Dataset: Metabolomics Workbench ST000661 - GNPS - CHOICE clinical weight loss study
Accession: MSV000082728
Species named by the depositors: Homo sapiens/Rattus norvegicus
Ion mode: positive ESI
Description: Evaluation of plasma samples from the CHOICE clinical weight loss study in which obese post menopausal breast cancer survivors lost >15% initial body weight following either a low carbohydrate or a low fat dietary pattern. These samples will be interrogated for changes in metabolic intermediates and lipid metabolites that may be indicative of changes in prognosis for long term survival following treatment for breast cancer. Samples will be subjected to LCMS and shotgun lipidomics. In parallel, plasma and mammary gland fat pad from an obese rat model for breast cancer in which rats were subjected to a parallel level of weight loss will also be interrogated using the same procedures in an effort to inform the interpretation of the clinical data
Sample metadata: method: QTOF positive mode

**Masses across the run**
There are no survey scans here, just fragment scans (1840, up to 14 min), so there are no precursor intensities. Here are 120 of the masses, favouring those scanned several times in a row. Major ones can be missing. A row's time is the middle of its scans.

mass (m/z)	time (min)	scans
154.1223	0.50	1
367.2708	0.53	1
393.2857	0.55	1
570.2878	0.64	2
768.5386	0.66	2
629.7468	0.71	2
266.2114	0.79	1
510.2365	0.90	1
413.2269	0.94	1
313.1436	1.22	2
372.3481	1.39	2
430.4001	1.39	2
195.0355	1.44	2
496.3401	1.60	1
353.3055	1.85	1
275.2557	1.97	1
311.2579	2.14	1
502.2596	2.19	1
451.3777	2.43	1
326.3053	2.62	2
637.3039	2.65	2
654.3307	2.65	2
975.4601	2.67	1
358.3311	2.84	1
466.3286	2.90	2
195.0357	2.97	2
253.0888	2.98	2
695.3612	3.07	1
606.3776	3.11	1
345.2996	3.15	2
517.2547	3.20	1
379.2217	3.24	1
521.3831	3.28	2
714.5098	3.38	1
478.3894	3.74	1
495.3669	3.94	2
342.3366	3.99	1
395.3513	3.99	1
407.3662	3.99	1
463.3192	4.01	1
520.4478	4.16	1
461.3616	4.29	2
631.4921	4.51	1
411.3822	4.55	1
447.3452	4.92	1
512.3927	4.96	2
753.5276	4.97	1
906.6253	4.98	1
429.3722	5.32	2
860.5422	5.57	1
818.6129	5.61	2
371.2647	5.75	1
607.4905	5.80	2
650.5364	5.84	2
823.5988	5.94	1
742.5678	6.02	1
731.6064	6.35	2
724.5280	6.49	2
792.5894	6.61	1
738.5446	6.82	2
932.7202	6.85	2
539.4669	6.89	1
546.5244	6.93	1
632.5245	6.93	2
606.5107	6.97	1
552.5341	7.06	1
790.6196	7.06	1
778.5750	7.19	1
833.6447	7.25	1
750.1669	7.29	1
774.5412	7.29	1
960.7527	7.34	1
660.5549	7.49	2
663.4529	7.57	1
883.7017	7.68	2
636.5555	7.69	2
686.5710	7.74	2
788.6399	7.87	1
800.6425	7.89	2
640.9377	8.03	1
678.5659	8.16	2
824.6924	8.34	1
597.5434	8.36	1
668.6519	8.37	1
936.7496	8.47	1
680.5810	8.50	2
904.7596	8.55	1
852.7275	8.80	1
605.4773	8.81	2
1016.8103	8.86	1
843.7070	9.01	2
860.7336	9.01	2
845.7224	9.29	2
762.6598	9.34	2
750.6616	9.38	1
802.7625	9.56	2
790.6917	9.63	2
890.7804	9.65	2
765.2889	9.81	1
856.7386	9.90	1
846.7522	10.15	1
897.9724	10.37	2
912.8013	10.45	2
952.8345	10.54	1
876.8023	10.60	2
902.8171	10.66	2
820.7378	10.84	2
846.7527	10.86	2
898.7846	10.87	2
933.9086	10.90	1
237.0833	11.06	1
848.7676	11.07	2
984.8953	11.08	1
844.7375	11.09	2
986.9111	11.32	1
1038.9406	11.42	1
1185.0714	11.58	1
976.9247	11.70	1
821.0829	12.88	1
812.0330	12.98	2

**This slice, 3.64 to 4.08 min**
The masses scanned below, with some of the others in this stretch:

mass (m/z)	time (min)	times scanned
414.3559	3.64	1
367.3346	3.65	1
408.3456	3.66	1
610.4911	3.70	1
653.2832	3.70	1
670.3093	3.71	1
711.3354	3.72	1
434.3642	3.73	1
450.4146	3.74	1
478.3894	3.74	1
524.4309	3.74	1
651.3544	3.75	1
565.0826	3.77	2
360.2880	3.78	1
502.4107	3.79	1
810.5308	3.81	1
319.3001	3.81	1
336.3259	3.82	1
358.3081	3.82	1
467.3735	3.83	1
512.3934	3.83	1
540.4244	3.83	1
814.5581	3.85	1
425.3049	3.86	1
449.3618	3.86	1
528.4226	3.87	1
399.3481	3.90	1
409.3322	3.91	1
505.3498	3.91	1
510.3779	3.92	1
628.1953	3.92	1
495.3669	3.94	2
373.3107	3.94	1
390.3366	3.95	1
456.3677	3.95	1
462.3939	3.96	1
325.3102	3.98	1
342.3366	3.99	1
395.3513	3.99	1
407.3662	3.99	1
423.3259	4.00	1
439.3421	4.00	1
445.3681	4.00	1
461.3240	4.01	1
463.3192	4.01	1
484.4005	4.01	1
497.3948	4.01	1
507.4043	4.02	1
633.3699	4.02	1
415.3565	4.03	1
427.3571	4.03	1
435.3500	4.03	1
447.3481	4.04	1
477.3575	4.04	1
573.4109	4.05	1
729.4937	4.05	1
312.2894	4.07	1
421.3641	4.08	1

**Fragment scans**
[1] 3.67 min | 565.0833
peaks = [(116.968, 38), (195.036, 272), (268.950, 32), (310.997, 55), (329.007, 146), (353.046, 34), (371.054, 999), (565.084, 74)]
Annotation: Formula candidates: C27H22N2O8PS+, score 0.09.

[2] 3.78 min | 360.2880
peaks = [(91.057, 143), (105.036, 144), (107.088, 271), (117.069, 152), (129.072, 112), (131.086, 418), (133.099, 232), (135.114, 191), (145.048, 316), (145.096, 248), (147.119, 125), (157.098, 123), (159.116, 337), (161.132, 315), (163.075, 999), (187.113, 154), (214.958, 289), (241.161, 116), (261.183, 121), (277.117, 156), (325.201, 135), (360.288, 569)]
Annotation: Formula candidates: C23H38NO2+, score 0.22. Low-mass fragments fit 161.132 C12H17+, 159.116 C12H15+, 131.086 C10H11+.

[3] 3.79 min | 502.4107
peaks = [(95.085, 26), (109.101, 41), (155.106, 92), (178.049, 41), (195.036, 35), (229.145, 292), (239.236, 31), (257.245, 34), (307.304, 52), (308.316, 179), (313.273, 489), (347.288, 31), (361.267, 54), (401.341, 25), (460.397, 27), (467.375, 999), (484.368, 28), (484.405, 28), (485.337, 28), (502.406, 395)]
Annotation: Ion formula probably C28H56NO6+.
Peak formulas, by exact mass: 109.101 = C8H13+; 229.145 = C12H21O4+; 313.273 = C19H37O3+; 467.375 = C28H51O5+; 502.406 = C28H56NO6+ (precursor)

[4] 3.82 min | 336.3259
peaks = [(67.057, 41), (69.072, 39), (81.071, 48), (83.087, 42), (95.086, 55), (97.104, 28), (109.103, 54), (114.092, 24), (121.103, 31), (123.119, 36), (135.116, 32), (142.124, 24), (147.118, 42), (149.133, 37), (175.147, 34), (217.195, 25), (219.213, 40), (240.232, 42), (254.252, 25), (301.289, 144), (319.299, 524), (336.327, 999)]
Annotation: Ion formula C22H42NO+; adduct and structure open. This scan alone may not settle the call. Estimated probability 0.93.
Peak formulas, by exact mass: 95.086 = C7H11+; 114.092 = C6H12NO+; 147.118 = C11H15+; 149.133 = C11H17+; 240.232 = C15H30NO+; 301.289 = C22H37+; 319.299 = C22H39O+; 336.327 = C22H42NO+ (precursor)

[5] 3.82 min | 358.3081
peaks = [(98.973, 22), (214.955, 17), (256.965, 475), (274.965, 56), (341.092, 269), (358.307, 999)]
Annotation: Ion formula probably C22H41NNaO+. Another ion of the same compound would help confirm this.

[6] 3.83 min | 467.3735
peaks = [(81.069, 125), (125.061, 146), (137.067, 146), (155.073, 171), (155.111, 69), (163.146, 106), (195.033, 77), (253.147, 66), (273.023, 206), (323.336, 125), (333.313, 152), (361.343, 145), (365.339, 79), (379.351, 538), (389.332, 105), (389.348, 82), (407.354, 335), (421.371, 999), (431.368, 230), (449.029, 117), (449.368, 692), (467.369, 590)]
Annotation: Losses from the precursor: C2H4O2 to 407.354. Low-mass fragments fit 125.061 C7H9O2+.

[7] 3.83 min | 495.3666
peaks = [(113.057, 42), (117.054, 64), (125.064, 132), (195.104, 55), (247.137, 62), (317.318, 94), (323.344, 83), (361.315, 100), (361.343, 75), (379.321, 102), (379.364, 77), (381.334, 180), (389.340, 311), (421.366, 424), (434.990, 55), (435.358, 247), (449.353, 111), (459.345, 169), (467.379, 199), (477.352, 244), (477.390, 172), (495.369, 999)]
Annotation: Ion formula probably C29H51O6+. Another ion of the same compound would help confirm this.

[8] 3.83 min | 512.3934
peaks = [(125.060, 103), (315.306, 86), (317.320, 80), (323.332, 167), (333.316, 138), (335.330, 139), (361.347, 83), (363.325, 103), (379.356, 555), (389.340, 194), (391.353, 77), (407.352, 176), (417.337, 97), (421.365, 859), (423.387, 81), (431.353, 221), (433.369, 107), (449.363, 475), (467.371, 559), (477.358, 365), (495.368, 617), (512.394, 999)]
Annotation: C29H54NO6+; most likely C29H50O6 as [M+NH4]+. No structure assigned. Estimated probability 0.87.
Peak formulas, by exact mass: 125.060 = C7H9O2+; 315.306 = C23H39+; 317.320 = C23H41+; 323.332 = C22H43O+; 333.316 = C23H41O+; 335.330 = C23H43O+; 361.347 = C25H45O+; 363.325 = C24H43O2+; 379.356 = C25H47O2+; 389.340 = C26H45O2+; 407.352 = C26H47O3+; 417.337 = C27H45O3+; 431.353 = C28H47O3+; 433.369 = C28H49O3+; 449.363 = C28H49O4+; 477.358 = C29H49O5+; 495.368 = C29H51O6+; 512.394 = C29H54NO6+ (precursor)

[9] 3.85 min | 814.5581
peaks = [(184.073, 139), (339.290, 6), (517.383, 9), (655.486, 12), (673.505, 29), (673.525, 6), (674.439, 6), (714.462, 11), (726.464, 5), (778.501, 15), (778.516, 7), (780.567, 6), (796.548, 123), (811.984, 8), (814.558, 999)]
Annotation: Ion formula probably C44H81NO10P+. Estimated probability 0.83. Class: Glycerophospholipids.
Peak formulas, by exact mass: 184.073 = C5H15NO4P+; 339.290 = C21H39O3+; 517.383 = C32H54O3P+; 655.486 = C41H68O4P+; 674.439 = C35H65NO9P+; 796.548 = C44H79NO9P+; 814.558 = C44H81NO10P+ (precursor)

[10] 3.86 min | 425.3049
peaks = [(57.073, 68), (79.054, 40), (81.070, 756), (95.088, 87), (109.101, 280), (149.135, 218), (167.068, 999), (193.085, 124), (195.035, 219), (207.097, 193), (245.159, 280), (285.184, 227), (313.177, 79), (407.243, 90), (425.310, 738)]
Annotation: Low-mass fragments fit 109.101 C8H13+, 81.070 C6H9+.

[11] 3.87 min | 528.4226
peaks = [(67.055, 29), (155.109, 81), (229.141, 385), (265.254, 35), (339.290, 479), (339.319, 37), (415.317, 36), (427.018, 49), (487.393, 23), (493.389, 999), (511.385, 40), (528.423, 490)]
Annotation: C30H58NO6+; most likely C30H54O6 as [M+NH4]+. No structure assigned. Estimated probability 0.99. Class: Glycerolipids.
Peak formulas, by exact mass: 339.290 = C21H39O3+; 493.389 = C30H53O5+; 528.423 = C30H58NO6+ (precursor)

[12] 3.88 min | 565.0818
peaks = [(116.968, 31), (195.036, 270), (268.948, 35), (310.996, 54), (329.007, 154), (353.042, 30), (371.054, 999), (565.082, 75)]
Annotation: Formula candidates: C16H27N2O16P2+, score 0.24.

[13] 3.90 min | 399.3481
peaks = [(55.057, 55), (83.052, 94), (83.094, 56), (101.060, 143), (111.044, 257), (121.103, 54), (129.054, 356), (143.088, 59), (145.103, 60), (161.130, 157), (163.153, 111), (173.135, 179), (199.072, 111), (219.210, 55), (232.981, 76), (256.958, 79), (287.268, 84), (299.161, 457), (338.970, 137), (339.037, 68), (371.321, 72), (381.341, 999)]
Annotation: Low-mass fragments fit 111.044 C6H7O2+, 101.060 C5H9O2+.

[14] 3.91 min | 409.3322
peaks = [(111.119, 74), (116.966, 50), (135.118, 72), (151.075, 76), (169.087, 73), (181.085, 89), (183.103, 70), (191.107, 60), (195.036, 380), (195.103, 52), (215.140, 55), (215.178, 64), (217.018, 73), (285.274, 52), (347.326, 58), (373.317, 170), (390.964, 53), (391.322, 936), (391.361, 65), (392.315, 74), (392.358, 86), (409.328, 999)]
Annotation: Losses from the precursor: H2O to 391.322. Low-mass fragments fit 169.087 C9H13O3+.

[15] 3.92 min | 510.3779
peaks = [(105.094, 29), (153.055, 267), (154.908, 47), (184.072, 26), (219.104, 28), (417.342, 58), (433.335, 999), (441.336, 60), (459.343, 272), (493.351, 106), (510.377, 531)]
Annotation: Losses from the precursor: NH3 to 493.351. Low-mass fragments fit 153.055 C8H9O3+.

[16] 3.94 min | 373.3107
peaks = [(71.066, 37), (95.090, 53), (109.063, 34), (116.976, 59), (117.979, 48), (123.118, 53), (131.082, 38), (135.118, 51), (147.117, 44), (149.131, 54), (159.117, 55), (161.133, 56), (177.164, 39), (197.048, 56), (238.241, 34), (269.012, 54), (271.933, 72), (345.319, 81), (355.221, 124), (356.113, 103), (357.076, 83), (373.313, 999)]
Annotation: Low-mass fragments fit 161.133 C12H17+, 159.117 C12H15+, 147.117 C11H15+.

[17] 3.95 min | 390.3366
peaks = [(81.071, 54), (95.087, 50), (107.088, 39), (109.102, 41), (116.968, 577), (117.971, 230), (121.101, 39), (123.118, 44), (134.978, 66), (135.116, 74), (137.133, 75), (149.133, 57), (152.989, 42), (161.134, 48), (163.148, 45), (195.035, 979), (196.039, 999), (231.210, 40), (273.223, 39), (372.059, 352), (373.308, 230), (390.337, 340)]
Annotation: Ion formula probably C25H44NO2+. Much of the strong signal is not assigned to this ion.

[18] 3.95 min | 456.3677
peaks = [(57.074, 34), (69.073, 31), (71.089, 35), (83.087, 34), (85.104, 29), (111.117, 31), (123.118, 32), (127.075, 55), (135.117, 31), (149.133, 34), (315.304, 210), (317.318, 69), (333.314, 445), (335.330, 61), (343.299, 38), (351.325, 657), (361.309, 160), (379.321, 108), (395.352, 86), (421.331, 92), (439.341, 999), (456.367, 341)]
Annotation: C26H50NO5+; most likely C26H46O5 as [M+NH4]+. No structure assigned. Estimated probability 0.99. Class: Fatty Acyls.
Peak formulas, by exact mass: 127.075 = C7H11O2+; 315.304 = C23H39+; 333.314 = C23H41O+; 335.330 = C23H43O+; 351.325 = C23H43O2+; 361.309 = C24H41O2+; 379.321 = C24H43O3+; 395.352 = C25H47O3+; 421.331 = C26H45O4+; 439.341 = C26H47O5+; 456.367 = C26H50NO5+ (precursor)
Ranked candidates for C26H46O5 [M+NH4]+: CCCCCCCCCCCCCCCCCC=C1CC(CO)(COC(C)=O)OC1=O (46%); something else (54%)

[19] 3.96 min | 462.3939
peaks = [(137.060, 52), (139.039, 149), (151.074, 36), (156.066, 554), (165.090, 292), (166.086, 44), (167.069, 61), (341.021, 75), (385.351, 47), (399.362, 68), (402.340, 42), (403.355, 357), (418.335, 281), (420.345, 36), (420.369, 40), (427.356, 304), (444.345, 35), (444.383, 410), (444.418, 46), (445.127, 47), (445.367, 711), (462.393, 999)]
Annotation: Ion formula C29H52NO3+; adduct and structure open. Estimated probability 0.96.
Peak formulas, by exact mass: 137.060 = C8H9O2+; 139.039 = C7H7O3+; 156.066 = C7H10NO3+; 166.086 = C9H12NO2+; 399.362 = C28H47O+; 427.356 = C29H47O2+; 444.383 = C29H50NO2+; 445.367 = C29H49O3+; 462.393 = C29H52NO3+ (precursor)

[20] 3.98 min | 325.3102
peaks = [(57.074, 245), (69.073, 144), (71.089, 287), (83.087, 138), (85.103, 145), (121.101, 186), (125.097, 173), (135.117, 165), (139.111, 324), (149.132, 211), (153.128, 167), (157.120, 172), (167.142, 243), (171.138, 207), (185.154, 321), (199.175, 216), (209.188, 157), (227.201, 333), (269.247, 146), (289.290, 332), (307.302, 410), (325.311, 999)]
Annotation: Ion formula C21H41O2+; adduct and structure open.

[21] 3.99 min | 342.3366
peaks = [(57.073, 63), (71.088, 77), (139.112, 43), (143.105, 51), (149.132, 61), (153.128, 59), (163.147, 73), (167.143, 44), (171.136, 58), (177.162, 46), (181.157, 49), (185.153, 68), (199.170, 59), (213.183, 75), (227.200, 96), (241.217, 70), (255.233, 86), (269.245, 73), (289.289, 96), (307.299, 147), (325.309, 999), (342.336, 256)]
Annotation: Ion formula C21H44NO2+; adduct and structure open. Estimated probability 0.99.
Peak formulas, by exact mass: 139.112 = C9H15O+; 153.128 = C10H17O+; 163.147 = C12H19+; 167.143 = C11H19O+; 185.153 = C11H21O2+; 199.170 = C12H23O2+; 227.200 = C14H27O2+; 241.217 = C15H29O2+; 255.233 = C16H31O2+; 289.289 = C21H37+; 307.299 = C21H39O+; 325.309 = C21H41O2+; 342.336 = C21H44NO2+ (precursor)
Ranked candidates for C21H40O2 [M+NH4]+: 10-[(1R,2S)-2-octylcyclopropyl]decanoic acid, CCCCCCCCC1CC1CCCCCCCCCC(=O)O (10%); something else (90%)

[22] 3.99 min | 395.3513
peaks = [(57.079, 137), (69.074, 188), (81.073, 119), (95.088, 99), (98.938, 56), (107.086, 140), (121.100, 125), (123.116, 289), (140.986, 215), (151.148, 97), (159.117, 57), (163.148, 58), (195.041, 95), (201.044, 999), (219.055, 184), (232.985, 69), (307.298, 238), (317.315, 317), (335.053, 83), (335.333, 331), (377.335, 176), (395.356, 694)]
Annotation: Low-mass fragments fit 163.148 C12H19+, 159.117 C12H15+, 151.148 C11H19+, 107.086 C8H11+.

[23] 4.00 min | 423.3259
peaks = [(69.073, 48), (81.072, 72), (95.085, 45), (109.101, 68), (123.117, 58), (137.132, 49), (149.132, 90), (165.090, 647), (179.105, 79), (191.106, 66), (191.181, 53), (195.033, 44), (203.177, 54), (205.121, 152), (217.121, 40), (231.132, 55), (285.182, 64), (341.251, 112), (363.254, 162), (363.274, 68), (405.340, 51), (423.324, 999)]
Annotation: Ion formula C29H43O2+; adduct and structure open. Estimated probability 0.90. Class: Prenol lipids.
Peak formulas, by exact mass: 95.085 = C7H11+; 109.101 = C8H13+; 123.117 = C9H15+; 137.132 = C10H17+; 149.132 = C11H17+; 165.090 = C10H13O2+; 191.106 = C12H15O2+; 423.324 = C29H43O2+ (precursor)
Ranked candidates: CC(C)=CCCC(C)=CC=CC(C)=CCCC1(C)CCc2c(C)c(O)c(C)c(C)c2O1 as [M+H]+ (21%); Vatiquinone, CC(C)=CCCC(C)=CCCC(C)=CCCC(C)(O)CCC1=C(C)C(=O)C(C)=C(C)C1=O as [M+H-H2O]+ (19%); CC(C)=CCCC(C)=CCCC(C)=CCCC(C)=CCC1=C(C)C(C)=C(C)C(=O)C1=O as [M+H]+ (3%); something else (57%)

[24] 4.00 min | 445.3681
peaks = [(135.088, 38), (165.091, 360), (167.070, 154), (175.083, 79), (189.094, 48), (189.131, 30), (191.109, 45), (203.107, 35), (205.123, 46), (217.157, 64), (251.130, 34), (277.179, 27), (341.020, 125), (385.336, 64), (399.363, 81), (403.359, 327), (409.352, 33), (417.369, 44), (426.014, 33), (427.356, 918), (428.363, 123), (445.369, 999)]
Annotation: Ion formula C29H49O3+; adduct and structure open. Estimated probability 1.00.
Peak formulas, by exact mass: 165.091 = C10H13O2+; 167.070 = C9H11O3+; 205.123 = C13H17O2+; 399.363 = C28H47O+; 403.359 = C27H47O2+; 427.356 = C29H47O2+; 445.369 = C29H49O3+ (precursor)

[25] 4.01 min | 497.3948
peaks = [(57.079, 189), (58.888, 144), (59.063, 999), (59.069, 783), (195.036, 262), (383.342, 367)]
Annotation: Ion formula probably C28H53N2O5+. Another ion of the same compound would help confirm this.

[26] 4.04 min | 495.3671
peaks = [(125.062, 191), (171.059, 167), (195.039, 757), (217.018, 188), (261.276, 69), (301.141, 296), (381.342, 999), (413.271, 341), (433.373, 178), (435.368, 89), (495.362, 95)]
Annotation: Ion formula probably C29H51O6+. Another ion of the same compound would help confirm this.

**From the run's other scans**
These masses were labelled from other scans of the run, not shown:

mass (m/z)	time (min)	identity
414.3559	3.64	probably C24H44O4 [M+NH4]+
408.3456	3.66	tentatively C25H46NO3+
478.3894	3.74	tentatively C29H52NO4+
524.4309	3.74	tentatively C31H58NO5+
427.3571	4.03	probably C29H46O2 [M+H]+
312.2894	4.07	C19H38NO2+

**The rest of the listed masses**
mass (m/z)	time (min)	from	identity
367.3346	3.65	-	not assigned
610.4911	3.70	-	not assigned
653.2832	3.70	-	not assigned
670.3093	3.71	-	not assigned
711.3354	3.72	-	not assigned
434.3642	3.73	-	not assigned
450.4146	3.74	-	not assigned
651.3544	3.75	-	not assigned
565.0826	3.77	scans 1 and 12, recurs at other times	not assigned (perhaps background, or a peak's tail)
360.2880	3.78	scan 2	not assigned
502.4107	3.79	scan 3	tentatively C28H56NO6+
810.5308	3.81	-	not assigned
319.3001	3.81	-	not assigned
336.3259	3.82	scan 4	probably C22H42NO+
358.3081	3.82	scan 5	tentatively C22H41NNaO+
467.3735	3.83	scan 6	not assigned
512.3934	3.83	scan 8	probably C29H50O6 [M+NH4]+
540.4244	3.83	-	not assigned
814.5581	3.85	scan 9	tentatively C44H81NO10P+
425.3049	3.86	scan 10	not assigned
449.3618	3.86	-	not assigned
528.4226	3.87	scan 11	probably C30H54O6 [M+NH4]+
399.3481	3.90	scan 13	not assigned
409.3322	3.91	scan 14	not assigned
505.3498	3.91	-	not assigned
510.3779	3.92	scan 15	not assigned
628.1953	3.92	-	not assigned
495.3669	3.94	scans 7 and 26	tentatively C29H51O6+
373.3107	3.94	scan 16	not assigned
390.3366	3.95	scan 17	tentatively C25H44NO2+ (the spectrum may be mixed)
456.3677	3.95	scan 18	probably C26H46O5 [M+NH4]+
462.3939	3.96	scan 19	C29H52NO3+
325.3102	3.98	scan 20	probably C21H41O2+
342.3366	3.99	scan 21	C21H44NO2+
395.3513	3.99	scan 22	not assigned
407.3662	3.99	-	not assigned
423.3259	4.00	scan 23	C29H43O2+
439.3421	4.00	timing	probably [M+H]+ of the molecule that gives 456.3677 (C26H46O5)
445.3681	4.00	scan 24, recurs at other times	C29H49O3+ (perhaps background, or a peak's tail)
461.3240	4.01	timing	probably [M+Na]+ of the molecule that gives 456.3677 (C26H46O5)
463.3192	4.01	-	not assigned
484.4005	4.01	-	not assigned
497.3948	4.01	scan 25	tentatively C28H53N2O5+
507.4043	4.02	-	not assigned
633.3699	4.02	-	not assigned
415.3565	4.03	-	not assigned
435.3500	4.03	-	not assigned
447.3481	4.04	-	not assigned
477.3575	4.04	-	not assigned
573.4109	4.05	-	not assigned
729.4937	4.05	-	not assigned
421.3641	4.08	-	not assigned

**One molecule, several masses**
- At 3.95 min, 3 masses probably come from one molecule, C26H46O5: 456.3677 [M+NH4]+, 439.3421 [M+H]+ and 461.3240 [M+Na]+.